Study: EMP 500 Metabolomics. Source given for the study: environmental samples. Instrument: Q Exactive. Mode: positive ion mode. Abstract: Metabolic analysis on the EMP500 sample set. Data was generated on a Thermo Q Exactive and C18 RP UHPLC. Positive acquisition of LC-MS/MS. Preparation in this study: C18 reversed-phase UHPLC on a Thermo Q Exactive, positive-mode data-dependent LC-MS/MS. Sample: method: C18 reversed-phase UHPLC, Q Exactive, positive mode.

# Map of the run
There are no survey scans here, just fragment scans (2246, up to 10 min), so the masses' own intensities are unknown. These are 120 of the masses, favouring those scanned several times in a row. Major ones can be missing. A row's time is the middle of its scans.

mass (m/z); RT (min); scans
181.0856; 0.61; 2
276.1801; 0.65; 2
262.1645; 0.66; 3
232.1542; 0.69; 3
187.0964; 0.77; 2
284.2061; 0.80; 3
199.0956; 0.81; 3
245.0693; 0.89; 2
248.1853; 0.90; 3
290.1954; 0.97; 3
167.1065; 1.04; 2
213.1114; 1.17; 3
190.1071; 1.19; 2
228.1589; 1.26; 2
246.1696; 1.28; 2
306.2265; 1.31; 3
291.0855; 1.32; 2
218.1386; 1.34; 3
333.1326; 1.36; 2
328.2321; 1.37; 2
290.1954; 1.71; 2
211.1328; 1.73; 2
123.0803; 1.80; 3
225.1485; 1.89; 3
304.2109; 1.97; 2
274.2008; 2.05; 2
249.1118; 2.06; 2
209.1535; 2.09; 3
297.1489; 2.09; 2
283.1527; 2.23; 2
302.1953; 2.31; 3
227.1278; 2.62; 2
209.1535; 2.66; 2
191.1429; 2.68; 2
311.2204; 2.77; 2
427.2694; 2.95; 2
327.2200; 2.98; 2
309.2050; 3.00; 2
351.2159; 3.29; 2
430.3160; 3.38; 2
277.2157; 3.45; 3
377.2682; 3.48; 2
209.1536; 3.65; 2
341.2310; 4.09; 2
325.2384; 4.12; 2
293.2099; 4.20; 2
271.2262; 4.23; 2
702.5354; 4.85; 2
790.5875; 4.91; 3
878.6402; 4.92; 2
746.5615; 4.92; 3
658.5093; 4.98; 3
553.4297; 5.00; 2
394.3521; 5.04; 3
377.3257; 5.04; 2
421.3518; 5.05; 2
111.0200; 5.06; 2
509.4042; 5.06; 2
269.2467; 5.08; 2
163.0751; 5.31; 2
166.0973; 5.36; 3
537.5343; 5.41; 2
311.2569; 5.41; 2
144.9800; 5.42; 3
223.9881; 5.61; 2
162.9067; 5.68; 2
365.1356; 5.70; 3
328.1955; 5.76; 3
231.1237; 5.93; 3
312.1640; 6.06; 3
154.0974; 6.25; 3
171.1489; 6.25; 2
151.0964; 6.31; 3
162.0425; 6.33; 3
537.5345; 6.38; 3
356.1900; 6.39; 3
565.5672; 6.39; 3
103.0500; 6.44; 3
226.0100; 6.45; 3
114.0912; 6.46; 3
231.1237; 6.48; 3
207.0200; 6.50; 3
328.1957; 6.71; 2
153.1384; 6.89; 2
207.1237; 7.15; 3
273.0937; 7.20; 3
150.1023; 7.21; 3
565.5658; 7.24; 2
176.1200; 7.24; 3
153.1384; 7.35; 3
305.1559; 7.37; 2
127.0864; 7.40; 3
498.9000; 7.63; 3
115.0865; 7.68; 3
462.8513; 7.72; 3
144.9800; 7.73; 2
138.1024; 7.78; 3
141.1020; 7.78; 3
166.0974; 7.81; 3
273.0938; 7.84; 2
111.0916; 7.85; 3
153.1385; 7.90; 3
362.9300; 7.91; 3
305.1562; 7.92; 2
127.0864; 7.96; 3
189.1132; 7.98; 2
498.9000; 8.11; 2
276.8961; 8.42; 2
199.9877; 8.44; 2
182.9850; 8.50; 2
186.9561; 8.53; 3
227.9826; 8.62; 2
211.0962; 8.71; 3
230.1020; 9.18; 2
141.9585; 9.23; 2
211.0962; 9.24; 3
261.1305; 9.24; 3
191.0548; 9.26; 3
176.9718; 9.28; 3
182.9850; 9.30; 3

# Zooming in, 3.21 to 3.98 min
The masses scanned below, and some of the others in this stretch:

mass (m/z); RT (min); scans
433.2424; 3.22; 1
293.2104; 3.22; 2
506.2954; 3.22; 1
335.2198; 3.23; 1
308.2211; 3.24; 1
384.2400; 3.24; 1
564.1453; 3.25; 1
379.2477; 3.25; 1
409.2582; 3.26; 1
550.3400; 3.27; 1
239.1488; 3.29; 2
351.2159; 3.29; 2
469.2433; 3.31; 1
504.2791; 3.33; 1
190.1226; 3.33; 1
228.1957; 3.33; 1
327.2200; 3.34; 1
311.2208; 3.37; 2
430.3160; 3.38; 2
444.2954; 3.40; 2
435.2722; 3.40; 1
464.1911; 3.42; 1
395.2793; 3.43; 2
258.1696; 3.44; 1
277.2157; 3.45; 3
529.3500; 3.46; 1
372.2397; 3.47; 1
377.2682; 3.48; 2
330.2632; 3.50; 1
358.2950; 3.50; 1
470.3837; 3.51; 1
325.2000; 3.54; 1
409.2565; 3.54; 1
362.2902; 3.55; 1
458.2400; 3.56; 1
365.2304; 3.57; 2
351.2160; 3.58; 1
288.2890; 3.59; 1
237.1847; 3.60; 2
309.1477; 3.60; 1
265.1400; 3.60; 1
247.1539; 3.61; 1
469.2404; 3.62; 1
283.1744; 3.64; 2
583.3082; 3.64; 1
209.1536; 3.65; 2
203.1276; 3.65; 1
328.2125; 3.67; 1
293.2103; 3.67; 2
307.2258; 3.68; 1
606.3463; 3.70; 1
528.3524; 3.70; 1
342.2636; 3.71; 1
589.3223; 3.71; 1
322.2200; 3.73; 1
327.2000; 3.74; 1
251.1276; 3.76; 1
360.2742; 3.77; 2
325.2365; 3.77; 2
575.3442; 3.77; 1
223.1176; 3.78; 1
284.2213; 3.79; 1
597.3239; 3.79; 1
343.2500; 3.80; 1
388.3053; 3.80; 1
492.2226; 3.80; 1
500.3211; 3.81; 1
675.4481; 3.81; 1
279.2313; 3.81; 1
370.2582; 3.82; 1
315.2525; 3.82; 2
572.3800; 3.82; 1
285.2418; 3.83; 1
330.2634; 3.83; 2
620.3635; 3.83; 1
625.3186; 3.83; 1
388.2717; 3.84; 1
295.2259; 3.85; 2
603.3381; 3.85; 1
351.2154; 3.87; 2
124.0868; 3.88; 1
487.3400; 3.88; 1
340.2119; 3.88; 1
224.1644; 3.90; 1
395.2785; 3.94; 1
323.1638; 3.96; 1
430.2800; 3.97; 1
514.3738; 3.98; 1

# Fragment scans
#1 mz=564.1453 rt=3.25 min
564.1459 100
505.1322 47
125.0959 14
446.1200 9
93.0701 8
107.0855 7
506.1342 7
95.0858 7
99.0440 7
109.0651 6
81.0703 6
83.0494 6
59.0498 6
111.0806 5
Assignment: By mass alone: 111.0806 C7H11O+, 109.0651 C7H9O+, 107.0855 C8H11+, 95.0858 C7H11+, 93.0701 C7H9+, 83.0494 C5H7O+, 81.0703 C6H9+, 59.0498 C3H7O+.

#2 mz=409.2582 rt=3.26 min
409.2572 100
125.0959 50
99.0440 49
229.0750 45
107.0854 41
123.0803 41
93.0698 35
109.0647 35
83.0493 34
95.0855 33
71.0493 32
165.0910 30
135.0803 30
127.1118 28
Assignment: Likely formula C23H36O6 ([M+H]+, ion C23H37O6+). A better scan would help confirm this.
Fragment ions: 71.0493: C4H7O+; 83.0493: C5H7O+; 93.0698: C7H9+; 95.0855: C7H11+; 99.0440: C5H7O2+; 107.0854: C8H11+; 109.0647: C7H9O+; 123.0803: C8H11O+; 125.0959: C8H13O+; 127.1118: C8H15O+; 135.0803: C9H11O+; 165.0910: C10H13O2+; 409.2572: C23H37O6+ precursor

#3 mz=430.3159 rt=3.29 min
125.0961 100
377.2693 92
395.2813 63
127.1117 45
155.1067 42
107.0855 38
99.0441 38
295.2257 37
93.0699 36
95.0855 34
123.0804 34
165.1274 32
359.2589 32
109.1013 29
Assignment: Likely formula C23H40O6 ([M+NH4]+, ion C23H44NO6+). A better scan would help confirm this.
Fragment ions: 93.0699: C7H9+; 95.0855: C7H11+; 99.0441: C5H7O2+; 107.0855: C8H11+; 109.1013: C8H13+; 123.0804: C8H11O+; 125.0961: C8H13O+; 127.1117: C8H15O+; 155.1067: C9H15O2+; 165.1274: C11H17O+; 295.2257: C18H31O3+; 359.2589: C23H35O3+; 377.2693: C23H37O4+; 395.2813: C23H39O5+

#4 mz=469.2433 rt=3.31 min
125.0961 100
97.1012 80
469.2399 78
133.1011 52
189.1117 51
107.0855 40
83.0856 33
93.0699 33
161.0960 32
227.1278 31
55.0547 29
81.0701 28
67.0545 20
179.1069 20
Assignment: Tentative composition C24H37O9+.
Fragment ions: 55.0547: C4H7+; 67.0545: C5H7+; 81.0701: C6H9+; 83.0856: C6H11+; 93.0699: C7H9+; 97.1012: C7H13+; 107.0855: C8H11+; 125.0961: C8H13O+; 133.1011: C10H13+; 161.0960: C11H13O+; 179.1069: C11H15O2+; 189.1117: C9H17O4+; 227.1278: C12H19O4+; 469.2399: C24H37O9+ precursor

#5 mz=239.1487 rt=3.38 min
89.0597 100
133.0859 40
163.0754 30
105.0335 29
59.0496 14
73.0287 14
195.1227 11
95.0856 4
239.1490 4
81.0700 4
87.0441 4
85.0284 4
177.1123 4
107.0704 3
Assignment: [M+H]+ of C10H22O6; best candidate, uncertain: pentaethylene glycol, OCCOCCOCCOCCOCCO. Class: Organooxygen compounds.
Fragment ions: 59.0496: C3H7O+; 73.0287: C3H5O2+; 89.0597: C4H9O2+; 95.0856: C7H11+; 105.0335: C7H5O+; 133.0859: C6H13O3+; 195.1227: C8H19O5+; 239.1490: C10H23O6+ precursor
Possible structures for C10H22O6 [M+H]+ (probability): pentaethylene glycol, OCCOCCOCCOCCOCCO (0.64); not listed (0.36)

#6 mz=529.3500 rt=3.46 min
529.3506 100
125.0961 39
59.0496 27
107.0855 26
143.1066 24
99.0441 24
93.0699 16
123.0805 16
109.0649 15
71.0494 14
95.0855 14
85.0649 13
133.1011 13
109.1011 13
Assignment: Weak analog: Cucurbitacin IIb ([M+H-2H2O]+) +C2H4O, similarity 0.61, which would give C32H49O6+. Candidate ion formulas, none certain: C32H49O6+ 0.37. By mass alone: 133.1011 C10H13+, 109.1011 C8H13+, 107.0855 C8H11+, 95.0855 C7H11+, 93.0699 C7H9+, 71.0494 C4H7O+, 59.0496 C3H7O+.

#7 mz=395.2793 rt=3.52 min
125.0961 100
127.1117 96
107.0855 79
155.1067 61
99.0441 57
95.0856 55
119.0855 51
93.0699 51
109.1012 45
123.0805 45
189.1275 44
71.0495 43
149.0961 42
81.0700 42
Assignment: This mass peaks at the same time as that of scan 3, and together they fit one molecule, C23H40O6, as [M+NH4]+ there and [M+H-H2O]+ here. So this ion is probably C23H39O5+.
Fragment ions: 71.0495: C4H7O+; 81.0700: C6H9+; 93.0699: C7H9+; 95.0856: C7H11+; 99.0441: C5H7O2+; 107.0855: C8H11+; 109.1012: C8H13+; 119.0855: C9H11+; 123.0805: C8H11O+; 125.0961: C8H13O+; 127.1117: C8H15O+; 149.0961: C10H13O+; 155.1067: C9H15O2+; 189.1275: C13H17O+

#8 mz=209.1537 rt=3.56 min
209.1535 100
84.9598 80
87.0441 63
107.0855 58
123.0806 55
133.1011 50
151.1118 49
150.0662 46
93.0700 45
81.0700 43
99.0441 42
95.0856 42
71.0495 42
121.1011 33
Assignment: Likely formula C13H20O2 ([M+H]+, ion C13H21O2+).
Fragment ions: 71.0495: C4H7O+; 81.0700: C6H9+; 87.0441: C4H7O2+; 93.0700: C7H9+; 95.0856: C7H11+; 99.0441: C5H7O2+; 107.0855: C8H11+; 121.1011: C9H13+; 123.0806: C8H11O+; 133.1011: C10H13+; 151.1118: C10H15O+; 209.1535: C13H21O2+ precursor
Possible structures for C13H20O2 [M+H]+ (probability): CC(=O)C=CC1C(C)=CC(O)CC1(C)C (0.07); CC(=O)C=CC1C(C)=CCC(O)C1(C)C (0.03); not listed (0.90)

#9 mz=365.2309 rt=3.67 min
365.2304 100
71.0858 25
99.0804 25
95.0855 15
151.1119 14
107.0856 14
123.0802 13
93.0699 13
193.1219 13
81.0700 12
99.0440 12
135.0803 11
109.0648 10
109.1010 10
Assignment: The ion is C21H33O5+. A better scan would help confirm this.
Fragment ions: 71.0858: C5H11+; 81.0700: C6H9+; 93.0699: C7H9+; 95.0855: C7H11+; 99.0440: C5H7O2+; 99.0804: C6H11O+; 107.0856: C8H11+; 109.0648: C7H9O+; 109.1010: C8H13+; 123.0802: C8H11O+; 135.0803: C9H11O+; 151.1119: C10H15O+; 193.1219: C12H17O2+; 365.2304: C21H33O5+ precursor

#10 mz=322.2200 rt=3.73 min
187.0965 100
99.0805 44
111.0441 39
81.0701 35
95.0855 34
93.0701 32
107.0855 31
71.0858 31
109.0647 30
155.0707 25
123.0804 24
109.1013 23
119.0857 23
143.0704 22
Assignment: Candidate ion formulas, none certain: C15H32NO6+ 0.14. By mass alone: 119.0857 C9H11+, 109.1013 C8H13+, 107.0855 C8H11+, 95.0855 C7H11+, 93.0701 C7H9+, 81.0701 C6H9+, 71.0858 C5H11+.

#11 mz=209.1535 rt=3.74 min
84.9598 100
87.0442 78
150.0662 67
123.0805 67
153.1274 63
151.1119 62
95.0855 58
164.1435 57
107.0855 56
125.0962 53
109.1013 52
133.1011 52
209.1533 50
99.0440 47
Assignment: Likely formula C13H20O2 ([M+H]+, ion C13H21O2+).
Fragment ions: 87.0442: C4H7O2+; 95.0855: C7H11+; 99.0440: C5H7O2+; 107.0855: C8H11+; 109.1013: C8H13+; 123.0805: C8H11O+; 125.0962: C8H13O+; 133.1011: C10H13+; 151.1119: C10H15O+; 153.1274: C10H17O+; 209.1533: C13H21O2+ precursor
Possible structures for C13H20O2 [M+H]+ (probability): CC(=O)C=CC12OC1(C)CCCC2(C)C (0.14); hydroxy-beta-ionone, CC(=O)C=CC1=C(C)CC(O)CC1(C)C (0.09); not listed (0.77)

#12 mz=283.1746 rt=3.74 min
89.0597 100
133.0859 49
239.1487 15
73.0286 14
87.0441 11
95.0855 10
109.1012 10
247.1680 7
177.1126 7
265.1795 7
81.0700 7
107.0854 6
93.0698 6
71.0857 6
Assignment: [M+H]+ of C12H26O7, probably Hexaethylene glycol, OCCOCCOCCOCCOCCOCCO.
Fragment ions: 71.0857: C5H11+; 73.0286: C3H5O2+; 81.0700: C6H9+; 87.0441: C4H7O2+; 89.0597: C4H9O2+ (piece *CCOCCO); 93.0698: C7H9+; 95.0855: C7H11+; 107.0854: C8H11+; 109.1012: C8H13+; 133.0859: C6H13O3+ (piece *CCOCCOCCO); 177.1126: C8H17O4+ (piece *CCOCCOCCOCCO); 239.1487: C10H23O6+
Possible structures for C12H26O7 [M+H]+ (probability): Hexaethylene glycol, OCCOCCOCCOCCOCCOCCO (0.83); not listed (0.17)

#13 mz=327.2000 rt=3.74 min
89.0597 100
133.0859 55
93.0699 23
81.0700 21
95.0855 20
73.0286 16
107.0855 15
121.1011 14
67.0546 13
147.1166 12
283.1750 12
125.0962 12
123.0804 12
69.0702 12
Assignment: [M+H]+ of C14H30O8, probably heptaethylene glycol, OCCOCCOCCOCCOCCOCCOCCO.
Fragment ions: 67.0546: C5H7+; 69.0702: C5H9+; 73.0286: C3H5O2+; 81.0700: C6H9+; 89.0597: C4H9O2+ (piece *CCOCCO); 93.0699: C7H9+; 95.0855: C7H11+; 107.0855: C8H11+; 121.1011: C9H13+; 123.0804: C8H11O+; 125.0962: C8H13O+; 133.0859: C6H13O3+ (piece *CCOCCOCCO); 147.1166: C11H15+; 283.1750: C12H27O7+
Possible structures for C14H30O8 [M+H]+ (probability): heptaethylene glycol, OCCOCCOCCOCCOCCOCCOCCO (0.79); not listed (0.21)

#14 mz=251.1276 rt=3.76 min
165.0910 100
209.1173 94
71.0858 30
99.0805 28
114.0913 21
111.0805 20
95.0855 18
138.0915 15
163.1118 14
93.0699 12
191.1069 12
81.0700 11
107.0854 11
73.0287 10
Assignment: Likely formula C14H18O4 ([M+H]+, ion C14H19O4+).
Fragment ions: 71.0858: C5H11+; 73.0287: C3H5O2+; 81.0700: C6H9+; 93.0699: C7H9+; 95.0855: C7H11+; 99.0805: C6H11O+; 107.0854: C8H11+; 111.0805: C7H11O+; 163.1118: C11H15O+; 165.0910: C10H13O2+; 191.1069: C12H15O2+; 209.1173: C12H17O3+
Possible structures for C14H18O4 [M+H]+ (probability): Trolox, Cc1c(C)c2c(c(C)c1O)CCC(C)(C(=O)O)O2 (0.46); Cc1c(C)c2c(c(C)c1O)CCC(C)(OC=O)O2 (0.04); COC(=O)C1CCc2c(C)c(O)c(C)c(C)c2O1 (0.04); not listed (0.46)

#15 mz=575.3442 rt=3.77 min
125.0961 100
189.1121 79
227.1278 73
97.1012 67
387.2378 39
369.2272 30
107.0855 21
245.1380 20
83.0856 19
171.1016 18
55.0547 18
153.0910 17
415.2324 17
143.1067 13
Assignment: Tentative composition C29H51O11+.
Fragment ions: 55.0547: C4H7+; 83.0856: C6H11+; 97.1012: C7H13+; 107.0855: C8H11+; 125.0961: C8H13O+; 143.1067: C8H15O2+; 153.0910: C9H13O2+; 171.1016: C9H15O3+; 189.1121: C9H17O4+; 227.1278: C12H19O4+; 245.1380: C12H21O5+; 369.2272: C20H33O6+; 387.2378: C20H35O7+; 415.2324: C21H35O8+

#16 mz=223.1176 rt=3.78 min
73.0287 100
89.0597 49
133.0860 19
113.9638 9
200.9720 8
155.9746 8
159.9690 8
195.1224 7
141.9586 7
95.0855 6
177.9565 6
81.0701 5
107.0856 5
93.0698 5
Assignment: [M+H]+ of C9H18O6; best candidate, uncertain: 2-[2-[2-(2-hydroxyethoxy)ethoxy]ethoxy]ethyl formate, O=COCCOCCOCCOCCO. Class: Carboxylic acids and derivatives.
Fragment ions: 73.0287: C3H5O2+; 81.0701: C6H9+; 89.0597: C4H9O2+; 93.0698: C7H9+; 95.0855: C7H11+; 107.0856: C8H11+; 133.0860: C6H13O3+; 195.1224: C8H19O5+
Possible structures for C9H18O6 [M+H]+ (probability): 2-[2-[2-(2-hydroxyethoxy)ethoxy]ethoxy]ethyl formate, O=COCCOCCOCCOCCO (0.54); not listed (0.46)

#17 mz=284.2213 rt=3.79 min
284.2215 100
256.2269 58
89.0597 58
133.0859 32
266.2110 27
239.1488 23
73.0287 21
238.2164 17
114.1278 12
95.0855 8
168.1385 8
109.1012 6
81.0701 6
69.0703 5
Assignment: Tentative composition C16H30NO3+.
Fragment ions: 69.0703: C5H9+; 73.0287: C3H5O2+; 81.0701: C6H9+; 95.0855: C7H11+; 109.1012: C8H13+; 114.1278: C7H16N+; 168.1385: C10H18NO+; 238.2164: C15H28NO+; 256.2269: C15H30NO2+; 266.2110: C16H28NO2+; 284.2215: C16H30NO3+ precursor

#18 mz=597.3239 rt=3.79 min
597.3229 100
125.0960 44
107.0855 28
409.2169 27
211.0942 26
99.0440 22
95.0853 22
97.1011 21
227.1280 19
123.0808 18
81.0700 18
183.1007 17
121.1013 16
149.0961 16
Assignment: Tentative composition C29H50NaO11+.
Fragment ions: 81.0700: C6H9+; 95.0853: C7H11+; 97.1011: C7H13+; 99.0440: C5H7O2+; 107.0855: C8H11+; 121.1013: C9H13+; 123.0808: C8H11O+; 125.0960: C8H13O+; 149.0961: C10H13O+; 183.1007: C10H15O3+; 211.0942: C9H16NaO4+; 227.1280: C12H19O4+; 597.3229: C29H50NaO11+ precursor

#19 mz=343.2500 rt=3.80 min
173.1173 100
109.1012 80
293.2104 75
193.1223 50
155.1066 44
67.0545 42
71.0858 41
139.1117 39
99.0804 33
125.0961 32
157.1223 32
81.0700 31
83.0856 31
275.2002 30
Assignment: A weak lead: FA 18:2;O3 methyl ester, C19H34O5, [M+H]+.
Fragment ions: 67.0545: C5H7+; 71.0858: C5H11+; 81.0700: C6H9+; 83.0856: C6H11+; 99.0804: C6H11O+; 109.1012: C8H13+; 125.0961: C8H13O+; 139.1117: C9H15O+; 155.1066: C9H15O2+; 157.1223: C9H17O2+; 173.1173: C9H17O3+; 275.2002: C18H27O2+; 293.2104: C18H29O3+

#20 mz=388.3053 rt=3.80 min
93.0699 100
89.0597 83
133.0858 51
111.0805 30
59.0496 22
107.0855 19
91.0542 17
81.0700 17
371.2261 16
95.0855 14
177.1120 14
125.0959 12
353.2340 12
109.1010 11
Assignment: Likely formula C21H38O5 ([M+NH4]+, ion C21H42NO5+).
Fragment ions: 59.0496: C3H7O+; 81.0700: C6H9+; 91.0542: C7H7+; 93.0699: C7H9+; 95.0855: C7H11+; 107.0855: C8H11+; 109.1010: C8H13+; 111.0805: C7H11O+; 125.0959: C8H13O+

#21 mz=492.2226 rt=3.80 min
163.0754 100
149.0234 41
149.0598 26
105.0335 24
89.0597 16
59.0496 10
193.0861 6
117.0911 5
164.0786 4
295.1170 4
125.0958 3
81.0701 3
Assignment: Likely formula C25H30O9 ([M+NH4]+, ion C25H34NO9+). Class: Benzene and substituted derivatives.
Fragment ions: 59.0496: C3H7O+; 89.0597: C4H9O2+; 105.0335: C7H5O+; 117.0911: C6H13O2+; 149.0234: C8H5O3+; 149.0598: C9H9O2+; 163.0754: C10H11O2+; 193.0861: C11H13O3+

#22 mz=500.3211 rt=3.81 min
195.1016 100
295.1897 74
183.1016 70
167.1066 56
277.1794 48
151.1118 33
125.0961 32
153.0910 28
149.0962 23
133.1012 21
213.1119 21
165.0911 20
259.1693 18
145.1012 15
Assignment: Likely formula C26H42O8 ([M+NH4]+, ion C26H46NO8+).
Fragment ions: 125.0961: C8H13O+; 133.1012: C10H13+; 145.1012: C11H13+; 149.0962: C10H13O+; 151.1118: C10H15O+; 153.0910: C9H13O2+; 165.0911: C10H13O2+; 167.1066: C10H15O2+; 183.1016: C10H15O3+; 195.1016: C11H15O3+; 213.1119: C11H17O4+; 259.1693: C17H23O2+; 277.1794: C17H25O3+; 295.1897: C17H27O4+

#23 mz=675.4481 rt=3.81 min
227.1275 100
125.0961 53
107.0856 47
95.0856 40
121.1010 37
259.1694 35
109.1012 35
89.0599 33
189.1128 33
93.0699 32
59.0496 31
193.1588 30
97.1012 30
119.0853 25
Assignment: Candidate ion formulas, none certain: C39H63O9+ 0.16. By mass alone: 121.1010 C9H13+, 119.0853 C9H11+, 109.1012 C8H13+, 107.0856 C8H11+, 97.1012 C7H13+, 95.0856 C7H11+, 93.0699 C7H9+, 89.0599 C4H9O2+, 59.0496 C3H7O+. Commonly read as 89.0599 (polyethylene glycol unit), though other structures fit.

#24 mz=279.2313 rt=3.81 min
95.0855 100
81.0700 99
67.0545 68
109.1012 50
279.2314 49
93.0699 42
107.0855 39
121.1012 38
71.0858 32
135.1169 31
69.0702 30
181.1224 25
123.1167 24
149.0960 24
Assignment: The ion is C18H31O2+.
Fragment ions: 67.0545: C5H7+; 69.0702: C5H9+; 71.0858: C5H11+; 81.0700: C6H9+; 93.0699: C7H9+; 95.0855: C7H11+; 107.0855: C8H11+; 109.1012: C8H13+; 121.1012: C9H13+; 123.1167: C9H15+; 135.1169: C10H15+; 149.0960: C10H13O+; 181.1224: C11H17O2+; 279.2314: C18H31O2+ precursor

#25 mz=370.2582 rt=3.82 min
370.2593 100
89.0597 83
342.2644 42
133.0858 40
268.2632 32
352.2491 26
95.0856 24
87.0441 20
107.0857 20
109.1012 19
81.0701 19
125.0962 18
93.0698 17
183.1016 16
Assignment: The ion is C20H36NO5+.
Fragment ions: 81.0701: C6H9+; 87.0441: C4H7O2+; 93.0698: C7H9+; 95.0856: C7H11+; 107.0857: C8H11+; 109.1012: C8H13+; 125.0962: C8H13O+; 183.1016: C10H15O3+; 268.2632: C17H34NO+; 342.2644: C19H36NO4+; 352.2491: C20H34NO4+; 370.2593: C20H36NO5+ precursor

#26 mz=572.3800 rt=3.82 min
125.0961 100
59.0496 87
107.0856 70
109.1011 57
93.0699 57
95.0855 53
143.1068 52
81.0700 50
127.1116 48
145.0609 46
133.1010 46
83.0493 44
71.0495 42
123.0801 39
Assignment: Candidate ion formulas, none certain: C30H54NO9+ 0.42. By mass alone: 143.1068 C8H15O2+, 133.1010 C10H13+, 109.1011 C8H13+, 107.0856 C8H11+, 95.0855 C7H11+, 93.0699 C7H9+, 83.0493 C5H7O+, 81.0700 C6H9+, 71.0495 C4H7O+, 59.0496 C3H7O+.

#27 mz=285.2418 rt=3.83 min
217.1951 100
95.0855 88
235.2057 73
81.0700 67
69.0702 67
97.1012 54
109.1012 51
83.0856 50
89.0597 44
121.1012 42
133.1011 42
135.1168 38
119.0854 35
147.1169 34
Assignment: The ion is C17H33O3+.
Fragment ions: 69.0702: C5H9+; 81.0700: C6H9+; 83.0856: C6H11+; 95.0855: C7H11+; 97.1012: C7H13+; 109.1012: C8H13+; 119.0854: C9H11+; 121.1012: C9H13+; 133.1011: C10H13+; 135.1168: C10H15+; 147.1169: C11H15+; 217.1951: C16H25+; 235.2057: C16H27O+

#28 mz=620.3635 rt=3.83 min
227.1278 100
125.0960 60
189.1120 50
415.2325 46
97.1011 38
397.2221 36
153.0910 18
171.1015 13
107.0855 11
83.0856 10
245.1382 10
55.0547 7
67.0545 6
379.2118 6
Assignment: Tentative composition C30H54NO12+.
Fragment ions: 55.0547: C4H7+; 67.0545: C5H7+; 83.0856: C6H11+; 97.1011: C7H13+; 107.0855: C8H11+; 125.0960: C8H13O+; 153.0910: C9H13O2+; 171.1015: C9H15O3+; 189.1120: C9H17O4+; 227.1278: C12H19O4+; 245.1382: C12H21O5+; 397.2221: C21H33O7+; 415.2325: C21H35O8+

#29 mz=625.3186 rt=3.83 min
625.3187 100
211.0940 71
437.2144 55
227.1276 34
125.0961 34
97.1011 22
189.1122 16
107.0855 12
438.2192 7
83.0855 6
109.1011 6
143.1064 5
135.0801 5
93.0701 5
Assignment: Tentative composition C30H50NaO12+.
Fragment ions: 83.0855: C6H11+; 93.0701: C7H9+; 97.1011: C7H13+; 107.0855: C8H11+; 109.1011: C8H13+; 125.0961: C8H13O+; 135.0801: C9H11O+; 143.1064: C8H15O2+; 189.1122: C9H17O4+; 211.0940: C9H16NaO4+; 227.1276: C12H19O4+; 625.3187: C30H50NaO12+ precursor

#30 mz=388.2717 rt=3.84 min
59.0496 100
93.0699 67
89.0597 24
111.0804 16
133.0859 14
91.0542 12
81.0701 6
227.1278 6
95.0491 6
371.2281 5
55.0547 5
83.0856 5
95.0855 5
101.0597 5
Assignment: Likely formula C20H34O6 ([M+NH4]+, ion C20H38NO6+).
Fragment ions: 55.0547: C4H7+; 59.0496: C3H7O+; 81.0701: C6H9+; 83.0856: C6H11+; 89.0597: C4H9O2+; 91.0542: C7H7+; 93.0699: C7H9+; 95.0491: C6H7O+; 95.0855: C7H11+; 101.0597: C5H9O2+; 111.0804: C7H11O+; 133.0859: C6H13O3+; 227.1278: C12H19O4+

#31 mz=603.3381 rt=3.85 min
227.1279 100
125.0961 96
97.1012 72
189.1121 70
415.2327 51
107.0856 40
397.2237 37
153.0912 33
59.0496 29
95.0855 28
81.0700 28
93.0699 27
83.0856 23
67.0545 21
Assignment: Tentative composition C30H51O12+.
Fragment ions: 59.0496: C3H7O+; 67.0545: C5H7+; 81.0700: C6H9+; 83.0856: C6H11+; 93.0699: C7H9+; 95.0855: C7H11+; 97.1012: C7H13+; 107.0856: C8H11+; 125.0961: C8H13O+; 153.0912: C9H13O2+; 189.1121: C9H17O4+; 227.1279: C12H19O4+; 397.2237: C21H33O7+; 415.2327: C21H35O8+

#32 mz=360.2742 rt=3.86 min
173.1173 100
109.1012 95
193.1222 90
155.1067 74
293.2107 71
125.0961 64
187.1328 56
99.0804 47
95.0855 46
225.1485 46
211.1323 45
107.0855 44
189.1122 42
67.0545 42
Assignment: Comes out with scan 19, and together they fit one molecule, C19H34O5, as [M+H]+ there and [M+NH4]+ here. So this ion is probably C19H38NO5+.
Fragment ions: 67.0545: C5H7+; 95.0855: C7H11+; 99.0804: C6H11O+; 107.0855: C8H11+; 109.1012: C8H13+; 125.0961: C8H13O+; 155.1067: C9H15O2+; 173.1173: C9H17O3+; 187.1328: C10H19O3+; 189.1122: C9H17O4+; 193.1222: C12H17O2+; 293.2107: C18H29O3+

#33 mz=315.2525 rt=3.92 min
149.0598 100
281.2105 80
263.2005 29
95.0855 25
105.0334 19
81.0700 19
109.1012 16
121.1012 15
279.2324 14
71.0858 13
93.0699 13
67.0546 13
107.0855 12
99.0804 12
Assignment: The ion is C18H35O4+.
Fragment ions: 67.0546: C5H7+; 71.0858: C5H11+; 81.0700: C6H9+; 93.0699: C7H9+; 95.0855: C7H11+; 99.0804: C6H11O+; 105.0334: C7H5O+; 107.0855: C8H11+; 109.1012: C8H13+; 121.1012: C9H13+; 263.2005: C17H27O2+; 279.2324: C18H31O2+; 281.2105: C17H29O3+

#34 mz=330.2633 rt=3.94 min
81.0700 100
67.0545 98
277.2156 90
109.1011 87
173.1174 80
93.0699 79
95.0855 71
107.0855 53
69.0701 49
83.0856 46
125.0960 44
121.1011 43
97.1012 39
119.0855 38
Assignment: Likely formula C18H32O4 ([M+NH4]+, ion C18H36NO4+).
Fragment ions: 67.0545: C5H7+; 69.0701: C5H9+; 81.0700: C6H9+; 83.0856: C6H11+; 93.0699: C7H9+; 95.0855: C7H11+; 97.1012: C7H13+; 107.0855: C8H11+; 109.1011: C8H13+; 119.0855: C9H11+; 121.1011: C9H13+; 125.0960: C8H13O+; 173.1174: C9H17O3+; 277.2156: C18H29O2+

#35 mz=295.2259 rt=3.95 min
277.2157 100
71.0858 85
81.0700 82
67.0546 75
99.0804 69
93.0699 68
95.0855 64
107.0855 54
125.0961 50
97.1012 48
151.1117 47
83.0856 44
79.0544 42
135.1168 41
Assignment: Elutes with scan 34, and together they fit one molecule, C18H32O4, as [M+NH4]+ there and [M+H-H2O]+ here. So this ion is probably C18H31O3+.
Fragment ions: 67.0546: C5H7+; 71.0858: C5H11+; 79.0544: C6H7+; 81.0700: C6H9+; 83.0856: C6H11+; 93.0699: C7H9+; 95.0855: C7H11+; 97.1012: C7H13+; 99.0804: C6H11O+; 107.0855: C8H11+; 125.0961: C8H13O+; 135.1168: C10H15+; 151.1117: C10H15O+; 277.2157: C18H29O2+

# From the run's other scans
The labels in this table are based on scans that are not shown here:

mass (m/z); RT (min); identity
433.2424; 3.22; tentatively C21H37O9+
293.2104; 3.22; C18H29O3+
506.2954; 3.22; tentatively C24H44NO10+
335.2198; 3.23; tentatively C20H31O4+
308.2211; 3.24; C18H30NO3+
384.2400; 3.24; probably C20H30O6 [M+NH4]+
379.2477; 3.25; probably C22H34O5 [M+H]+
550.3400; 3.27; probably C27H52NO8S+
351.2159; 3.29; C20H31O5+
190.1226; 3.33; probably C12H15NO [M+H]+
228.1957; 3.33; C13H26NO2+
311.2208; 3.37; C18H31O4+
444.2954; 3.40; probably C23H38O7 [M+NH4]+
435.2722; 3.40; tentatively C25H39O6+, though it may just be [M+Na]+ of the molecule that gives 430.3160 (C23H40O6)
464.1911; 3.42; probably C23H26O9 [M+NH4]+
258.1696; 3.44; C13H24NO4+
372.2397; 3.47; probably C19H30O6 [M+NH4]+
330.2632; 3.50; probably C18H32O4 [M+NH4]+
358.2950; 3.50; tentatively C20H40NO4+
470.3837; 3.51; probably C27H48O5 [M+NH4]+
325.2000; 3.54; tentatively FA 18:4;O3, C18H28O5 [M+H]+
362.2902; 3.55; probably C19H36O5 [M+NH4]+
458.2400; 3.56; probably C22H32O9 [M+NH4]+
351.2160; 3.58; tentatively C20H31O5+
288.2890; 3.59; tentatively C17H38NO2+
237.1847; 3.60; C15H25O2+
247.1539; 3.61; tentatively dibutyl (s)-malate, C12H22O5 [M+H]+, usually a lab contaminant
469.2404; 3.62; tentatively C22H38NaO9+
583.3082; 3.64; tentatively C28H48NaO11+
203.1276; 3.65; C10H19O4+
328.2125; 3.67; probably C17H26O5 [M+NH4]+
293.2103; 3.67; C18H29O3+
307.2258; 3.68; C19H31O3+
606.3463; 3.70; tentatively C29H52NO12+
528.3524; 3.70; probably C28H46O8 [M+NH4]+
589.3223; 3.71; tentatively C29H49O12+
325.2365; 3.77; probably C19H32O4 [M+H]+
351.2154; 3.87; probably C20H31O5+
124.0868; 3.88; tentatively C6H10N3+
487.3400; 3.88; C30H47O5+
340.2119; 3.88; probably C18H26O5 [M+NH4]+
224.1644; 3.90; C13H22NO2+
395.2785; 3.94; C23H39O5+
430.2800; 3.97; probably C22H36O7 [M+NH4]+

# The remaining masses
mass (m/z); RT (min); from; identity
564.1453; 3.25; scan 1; unlabelled
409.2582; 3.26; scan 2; probably C23H36O6 [M+H]+
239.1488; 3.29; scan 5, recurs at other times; tentatively pentaethylene glycol, C10H22O6 [M+H]+, usually a lab contaminant (perhaps background, or a peak's tail)
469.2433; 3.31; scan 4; tentatively C24H37O9+
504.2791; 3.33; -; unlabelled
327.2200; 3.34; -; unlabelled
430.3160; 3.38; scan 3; probably C23H40O6 [M+NH4]+
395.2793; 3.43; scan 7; probably C23H38O5 [M+H]+
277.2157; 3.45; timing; probably [M+H-2H2O]+ of the molecule that gives 330.2632 (C18H32O4)
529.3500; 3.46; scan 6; unlabelled
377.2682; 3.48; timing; probably [M+H-H2O]+ of the molecule that gives 395.2793 (C23H38O5)
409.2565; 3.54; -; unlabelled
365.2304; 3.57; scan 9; probably C21H33O5+
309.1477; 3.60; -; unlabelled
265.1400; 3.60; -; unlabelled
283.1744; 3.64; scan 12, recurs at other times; likely Hexaethylene glycol, C12H26O7 [M+H]+, usually a lab contaminant (perhaps background, or a peak's tail)
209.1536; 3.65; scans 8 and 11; probably C13H20O2 [M+H]+
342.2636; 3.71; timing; probably [M+NH4]+ of the molecule that gives 325.2365 (C19H32O4)
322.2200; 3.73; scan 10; unlabelled
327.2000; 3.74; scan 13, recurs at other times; likely heptaethylene glycol, C14H30O8 [M+H]+, usually a lab contaminant (perhaps background, or a peak's tail)
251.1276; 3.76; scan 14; probably C14H18O4 [M+H]+
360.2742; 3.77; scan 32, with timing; probably [M+NH4]+ of the molecule that gives 343.2500 (tentatively FA 18:2;O3 methyl ester)
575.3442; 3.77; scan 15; tentatively C29H51O11+
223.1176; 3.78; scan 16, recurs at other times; tentatively 2-[2-[2-(2-hydroxyethoxy)ethoxy]ethoxy]ethyl formate, C9H18O6 [M+H]+, usually a lab contaminant (perhaps background, or a peak's tail)
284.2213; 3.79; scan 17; tentatively C16H30NO3+
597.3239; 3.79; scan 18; tentatively C29H50NaO11+
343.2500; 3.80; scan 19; tentatively FA 18:2;O3 methyl ester, C19H34O5 [M+H]+
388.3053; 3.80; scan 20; probably C21H38O5 [M+NH4]+
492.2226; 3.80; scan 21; probably C25H30O9 [M+NH4]+
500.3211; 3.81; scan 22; probably C26H42O8 [M+NH4]+
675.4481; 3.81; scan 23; unlabelled
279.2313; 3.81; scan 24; C18H31O2+
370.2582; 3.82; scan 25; C20H36NO5+
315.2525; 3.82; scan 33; C18H35O4+
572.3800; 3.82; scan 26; unlabelled
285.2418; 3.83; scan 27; C17H33O3+
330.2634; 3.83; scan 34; probably C18H32O4 [M+NH4]+
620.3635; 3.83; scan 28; tentatively C30H54NO12+
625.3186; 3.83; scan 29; tentatively C30H50NaO12+
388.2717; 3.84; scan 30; probably C20H34O6 [M+NH4]+
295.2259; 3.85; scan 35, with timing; probably [M+H-H2O]+ of the molecule that gives 330.2634 (C18H32O4)
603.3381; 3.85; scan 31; tentatively C30H51O12+
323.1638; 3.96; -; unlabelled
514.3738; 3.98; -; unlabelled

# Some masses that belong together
- At 3.43 min, 2 masses probably come from one molecule, C23H38O5: 395.2793 [M+H]+ and 377.2682 [M+H-H2O]+.
- At 3.50 min, 2 masses probably come from one molecule, C18H32O4: 330.2632 [M+NH4]+ and 277.2157 [M+H-2H2O]+.
- At 3.77 min, 2 masses probably come from one molecule, C19H32O4: 325.2365 [M+H]+ and 342.2636 [M+NH4]+.
- At 3.80 min, 2 masses probably come from one molecule, tentatively FA 18:2;O3 methyl ester (C19H34O5): 343.2500 [M+H]+ and 360.2742 [M+NH4]+.
- At 3.83 min, 2 masses probably come from one molecule, C18H32O4: 330.2634 [M+NH4]+ and 295.2259 [M+H-H2O]+.